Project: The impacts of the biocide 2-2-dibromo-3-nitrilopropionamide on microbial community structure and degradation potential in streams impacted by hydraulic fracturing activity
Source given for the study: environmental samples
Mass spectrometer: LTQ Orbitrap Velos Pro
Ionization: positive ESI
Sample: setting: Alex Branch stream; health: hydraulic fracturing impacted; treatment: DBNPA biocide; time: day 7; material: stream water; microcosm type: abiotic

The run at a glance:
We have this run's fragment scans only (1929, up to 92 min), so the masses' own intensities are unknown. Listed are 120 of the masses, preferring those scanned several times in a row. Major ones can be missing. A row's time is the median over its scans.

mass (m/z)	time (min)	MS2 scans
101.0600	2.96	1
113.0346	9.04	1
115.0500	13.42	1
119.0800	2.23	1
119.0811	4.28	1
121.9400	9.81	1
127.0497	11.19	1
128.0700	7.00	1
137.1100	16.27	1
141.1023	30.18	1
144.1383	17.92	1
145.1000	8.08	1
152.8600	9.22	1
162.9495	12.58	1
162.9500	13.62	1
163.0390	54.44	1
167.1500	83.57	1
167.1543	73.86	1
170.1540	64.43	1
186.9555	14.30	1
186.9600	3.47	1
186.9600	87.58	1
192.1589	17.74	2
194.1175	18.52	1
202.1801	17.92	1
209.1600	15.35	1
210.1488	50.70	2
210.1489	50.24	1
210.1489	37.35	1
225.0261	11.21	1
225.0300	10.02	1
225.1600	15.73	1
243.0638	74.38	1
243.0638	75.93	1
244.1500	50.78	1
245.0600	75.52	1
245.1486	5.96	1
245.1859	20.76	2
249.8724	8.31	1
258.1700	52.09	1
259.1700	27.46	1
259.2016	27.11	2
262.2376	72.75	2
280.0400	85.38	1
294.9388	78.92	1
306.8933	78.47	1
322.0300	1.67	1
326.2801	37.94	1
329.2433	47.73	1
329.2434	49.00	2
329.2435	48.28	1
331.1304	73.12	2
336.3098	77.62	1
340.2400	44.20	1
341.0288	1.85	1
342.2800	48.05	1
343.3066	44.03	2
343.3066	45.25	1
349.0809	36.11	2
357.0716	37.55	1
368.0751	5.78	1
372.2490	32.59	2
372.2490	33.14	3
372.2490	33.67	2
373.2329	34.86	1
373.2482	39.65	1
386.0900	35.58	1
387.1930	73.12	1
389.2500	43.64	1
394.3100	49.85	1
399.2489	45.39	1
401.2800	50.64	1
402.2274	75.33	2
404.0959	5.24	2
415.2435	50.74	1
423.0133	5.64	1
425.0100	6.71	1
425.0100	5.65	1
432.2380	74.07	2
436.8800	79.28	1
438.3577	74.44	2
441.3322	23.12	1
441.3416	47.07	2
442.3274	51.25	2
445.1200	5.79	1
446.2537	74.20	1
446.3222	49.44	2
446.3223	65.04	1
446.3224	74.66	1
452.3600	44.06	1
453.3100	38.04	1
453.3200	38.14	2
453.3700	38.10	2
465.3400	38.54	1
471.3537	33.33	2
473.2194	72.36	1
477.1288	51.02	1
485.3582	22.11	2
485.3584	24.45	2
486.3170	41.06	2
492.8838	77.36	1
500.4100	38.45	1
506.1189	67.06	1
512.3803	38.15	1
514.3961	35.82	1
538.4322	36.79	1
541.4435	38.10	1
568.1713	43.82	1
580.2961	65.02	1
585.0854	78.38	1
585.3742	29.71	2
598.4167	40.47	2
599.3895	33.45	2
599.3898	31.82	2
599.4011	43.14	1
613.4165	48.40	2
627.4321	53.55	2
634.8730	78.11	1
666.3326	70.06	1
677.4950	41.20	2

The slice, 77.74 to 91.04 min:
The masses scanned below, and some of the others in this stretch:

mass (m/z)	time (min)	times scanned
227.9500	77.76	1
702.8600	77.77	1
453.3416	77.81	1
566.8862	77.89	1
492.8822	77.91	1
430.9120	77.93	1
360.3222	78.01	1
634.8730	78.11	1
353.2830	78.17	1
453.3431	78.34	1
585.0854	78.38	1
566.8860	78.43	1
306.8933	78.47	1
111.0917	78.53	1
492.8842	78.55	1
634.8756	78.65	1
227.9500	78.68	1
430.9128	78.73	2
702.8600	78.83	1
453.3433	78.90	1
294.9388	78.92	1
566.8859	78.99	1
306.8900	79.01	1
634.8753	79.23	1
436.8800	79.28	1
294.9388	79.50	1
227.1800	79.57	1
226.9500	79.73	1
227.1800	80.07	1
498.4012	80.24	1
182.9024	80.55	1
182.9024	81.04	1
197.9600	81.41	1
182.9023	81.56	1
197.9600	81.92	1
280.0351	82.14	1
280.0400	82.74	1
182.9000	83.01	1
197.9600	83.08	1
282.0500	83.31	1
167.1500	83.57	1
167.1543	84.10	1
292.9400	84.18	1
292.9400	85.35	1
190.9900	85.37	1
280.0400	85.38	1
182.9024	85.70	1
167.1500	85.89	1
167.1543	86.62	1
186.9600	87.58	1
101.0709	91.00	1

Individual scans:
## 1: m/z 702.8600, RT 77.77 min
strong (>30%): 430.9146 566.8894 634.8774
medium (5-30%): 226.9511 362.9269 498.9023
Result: Reads as salt cluster ion.

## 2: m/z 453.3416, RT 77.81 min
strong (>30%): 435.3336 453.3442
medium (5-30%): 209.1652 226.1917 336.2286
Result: [M+H]+ of C24H44N4O4; best candidate, uncertain: O=C1CCCCC(=O)NCCCCCCNC(=O)CCCCC(=O)NCCCCCCN1. Class: Lactams.
Structure candidates for C24H44N4O4 [M+H]+, most likely first:
O=C1CCCCC(=O)NCCCCCCNC(=O)CCCCC(=O)NCCCCCCN1, p=64%
O=C1CCCCCNC(=O)CCCCCNC(=O)CCCCCNC(=O)CCCCCN1, p=8%
other, p=28%
Peak formulas, by exact mass:
453.3442 = C24H45N4O4+ (precursor)
435.3336 = C24H43N4O3+ (loss of H2O)
336.2286 = C18H30N3O3+ (loss of C6H15NO)
226.1917 = C12H24N3O+
209.1652 = C12H21N2O+

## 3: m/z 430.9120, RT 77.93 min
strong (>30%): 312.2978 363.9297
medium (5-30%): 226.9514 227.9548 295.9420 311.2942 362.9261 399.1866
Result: Reads as salt cluster ion.

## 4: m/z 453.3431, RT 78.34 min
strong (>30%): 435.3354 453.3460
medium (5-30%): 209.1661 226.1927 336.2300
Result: [M+H]+ of C24H44N4O4; best candidate, uncertain: O=C1CCCCC(=O)NCCCCCCNC(=O)CCCCC(=O)NCCCCCCN1. Class: Lactams.
Structure candidates for C24H44N4O4 [M+H]+, most likely first:
O=C1CCCCC(=O)NCCCCCCNC(=O)CCCCC(=O)NCCCCCCN1, p=64%
O=C1CCCCCNC(=O)CCCCCNC(=O)CCCCCNC(=O)CCCCCN1, p=8%
other, p=28%
Peak formulas, by exact mass:
453.3460 = C24H45N4O4+ (precursor)
435.3354 = C24H43N4O3+ (loss of H2O)
209.1661 = C12H21N2O+

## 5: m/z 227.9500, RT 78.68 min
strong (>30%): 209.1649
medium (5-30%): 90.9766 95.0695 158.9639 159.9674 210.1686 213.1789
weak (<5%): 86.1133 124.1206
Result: Reads as inorganic or metal-containing ion.

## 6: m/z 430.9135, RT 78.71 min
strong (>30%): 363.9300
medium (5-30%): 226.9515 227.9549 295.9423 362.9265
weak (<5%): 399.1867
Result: Reads as salt cluster ion.

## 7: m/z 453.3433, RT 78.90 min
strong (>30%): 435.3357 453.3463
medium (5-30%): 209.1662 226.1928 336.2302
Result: [M+H]+ of C24H44N4O4; best candidate, uncertain: O=C1CCCCC(=O)NCCCCCCNC(=O)CCCCC(=O)NCCCCCCN1. Class: Lactams.
Structure candidates for C24H44N4O4 [M+H]+, most likely first:
O=C1CCCCC(=O)NCCCCCCNC(=O)CCCCC(=O)NCCCCCCN1, p=65%
O=C1CCCCCNC(=O)CCCCCNC(=O)CCCCCNC(=O)CCCCCN1, p=8%
other, p=27%
Peak formulas, by exact mass:
453.3463 = C24H45N4O4+ (precursor)
435.3357 = C24H43N4O3+ (loss of H2O)
209.1662 = C12H21N2O+

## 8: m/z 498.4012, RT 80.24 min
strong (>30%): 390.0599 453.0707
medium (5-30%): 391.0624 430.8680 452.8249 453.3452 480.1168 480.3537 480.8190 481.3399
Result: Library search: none. No confident formula. Neutral losses: C2H7N to 453.3452.

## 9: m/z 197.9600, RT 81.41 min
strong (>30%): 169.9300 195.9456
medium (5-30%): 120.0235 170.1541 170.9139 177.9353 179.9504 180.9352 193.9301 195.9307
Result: Reads as inorganic or metal-containing ion.

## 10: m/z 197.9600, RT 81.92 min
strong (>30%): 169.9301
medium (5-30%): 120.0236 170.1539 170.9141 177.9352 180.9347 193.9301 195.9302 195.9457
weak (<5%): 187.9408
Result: Reads as inorganic or metal-containing ion.

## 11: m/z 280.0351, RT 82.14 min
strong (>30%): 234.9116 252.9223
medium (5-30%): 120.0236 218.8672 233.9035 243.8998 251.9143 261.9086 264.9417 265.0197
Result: Reads as inorganic or metal-containing ion.

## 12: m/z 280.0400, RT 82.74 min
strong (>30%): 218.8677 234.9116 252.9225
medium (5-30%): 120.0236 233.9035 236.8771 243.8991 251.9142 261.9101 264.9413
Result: Reads as inorganic or metal-containing ion.

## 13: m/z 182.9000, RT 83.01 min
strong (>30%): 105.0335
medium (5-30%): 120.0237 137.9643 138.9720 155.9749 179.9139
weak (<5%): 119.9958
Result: Reads as inorganic or metal-containing ion.

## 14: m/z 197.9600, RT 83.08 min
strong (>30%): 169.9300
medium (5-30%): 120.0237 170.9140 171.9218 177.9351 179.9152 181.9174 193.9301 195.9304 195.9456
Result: Reads as inorganic or metal-containing ion.

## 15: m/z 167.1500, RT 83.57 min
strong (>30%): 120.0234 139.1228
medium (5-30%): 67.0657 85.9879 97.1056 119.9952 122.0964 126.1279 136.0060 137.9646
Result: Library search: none. No confident formula.

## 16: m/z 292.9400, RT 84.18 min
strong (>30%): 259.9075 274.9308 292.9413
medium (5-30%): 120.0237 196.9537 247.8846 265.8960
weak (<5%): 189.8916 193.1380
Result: Reads as inorganic or metal-containing ion.

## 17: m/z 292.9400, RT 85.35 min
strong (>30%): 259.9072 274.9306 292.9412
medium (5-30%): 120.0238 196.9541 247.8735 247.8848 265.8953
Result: Reads as inorganic or metal-containing ion.

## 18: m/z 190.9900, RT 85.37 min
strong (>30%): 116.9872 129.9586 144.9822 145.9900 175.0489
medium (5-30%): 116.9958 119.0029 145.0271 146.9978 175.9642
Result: Reads as inorganic or metal-containing ion.

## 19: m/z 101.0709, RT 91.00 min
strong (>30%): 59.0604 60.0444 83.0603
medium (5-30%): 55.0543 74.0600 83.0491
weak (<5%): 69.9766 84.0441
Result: Tentative composition C4H9N2O+.
Peak formulas, by exact mass:
84.0441 = C4H6NO+ (loss of NH3)
83.0603 = C4H7N2+ (loss of H2O)
74.0600 = C3H8NO+ (loss of HCN)
60.0444 = C2H6NO+ (loss of C2H3N)
59.0604 = C2H7N2+ (loss of C2H2O)

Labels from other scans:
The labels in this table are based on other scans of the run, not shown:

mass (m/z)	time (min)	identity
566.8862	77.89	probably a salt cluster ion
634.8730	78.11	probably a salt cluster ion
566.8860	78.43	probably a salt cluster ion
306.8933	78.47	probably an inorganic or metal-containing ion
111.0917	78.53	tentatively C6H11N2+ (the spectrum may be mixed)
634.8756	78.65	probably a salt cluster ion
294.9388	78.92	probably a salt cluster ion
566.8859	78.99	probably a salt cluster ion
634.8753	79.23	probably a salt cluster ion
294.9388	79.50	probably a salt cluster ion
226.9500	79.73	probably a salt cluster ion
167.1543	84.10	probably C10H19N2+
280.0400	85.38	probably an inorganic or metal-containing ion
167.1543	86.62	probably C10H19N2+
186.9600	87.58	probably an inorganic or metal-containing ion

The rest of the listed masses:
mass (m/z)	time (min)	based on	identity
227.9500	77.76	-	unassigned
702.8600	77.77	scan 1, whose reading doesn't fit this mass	unassigned
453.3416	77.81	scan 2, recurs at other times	tentatively O=C1CCCCC(=O)NCCCCCCNC(=O)CCCCC(=O)NCCCCCCN1, C24H44N4O4 [M+H]+, usually a lab contaminant (perhaps background, or a peak's tail)
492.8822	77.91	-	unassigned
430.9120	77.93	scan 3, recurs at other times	probably a salt cluster ion (perhaps background, or a peak's tail)
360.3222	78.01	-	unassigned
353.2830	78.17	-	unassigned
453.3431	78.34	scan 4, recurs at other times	tentatively O=C1CCCCC(=O)NCCCCCCNC(=O)CCCCC(=O)NCCCCCCN1, C24H44N4O4 [M+H]+, usually a lab contaminant (perhaps background, or a peak's tail)
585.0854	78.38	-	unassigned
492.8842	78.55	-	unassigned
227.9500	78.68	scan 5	probably an inorganic or metal-containing ion
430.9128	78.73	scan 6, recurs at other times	probably a salt cluster ion (perhaps background, or a peak's tail)
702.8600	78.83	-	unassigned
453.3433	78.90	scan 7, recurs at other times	tentatively O=C1CCCCC(=O)NCCCCCCNC(=O)CCCCC(=O)NCCCCCCN1, C24H44N4O4 [M+H]+, usually a lab contaminant (perhaps background, or a peak's tail)
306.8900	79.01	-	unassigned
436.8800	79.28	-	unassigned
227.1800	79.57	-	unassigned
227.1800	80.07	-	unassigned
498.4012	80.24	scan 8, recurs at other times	unassigned (perhaps background, or a peak's tail)
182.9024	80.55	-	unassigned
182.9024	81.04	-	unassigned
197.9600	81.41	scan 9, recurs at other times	probably an inorganic or metal-containing ion (perhaps background, or a peak's tail)
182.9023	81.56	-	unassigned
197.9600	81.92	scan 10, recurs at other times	probably an inorganic or metal-containing ion (perhaps background, or a peak's tail)
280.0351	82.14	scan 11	probably an inorganic or metal-containing ion
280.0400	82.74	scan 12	probably an inorganic or metal-containing ion
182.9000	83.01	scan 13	probably an inorganic or metal-containing ion
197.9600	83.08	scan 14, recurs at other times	probably an inorganic or metal-containing ion (perhaps background, or a peak's tail)
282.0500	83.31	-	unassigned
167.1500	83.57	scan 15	unassigned
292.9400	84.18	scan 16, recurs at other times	probably an inorganic or metal-containing ion (perhaps background, or a peak's tail)
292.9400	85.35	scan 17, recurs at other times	probably an inorganic or metal-containing ion (perhaps background, or a peak's tail)
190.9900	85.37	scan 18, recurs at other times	probably an inorganic or metal-containing ion (perhaps background, or a peak's tail)
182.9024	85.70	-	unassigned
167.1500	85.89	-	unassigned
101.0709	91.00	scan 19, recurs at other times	tentatively C4H9N2O+ (perhaps background, or a peak's tail)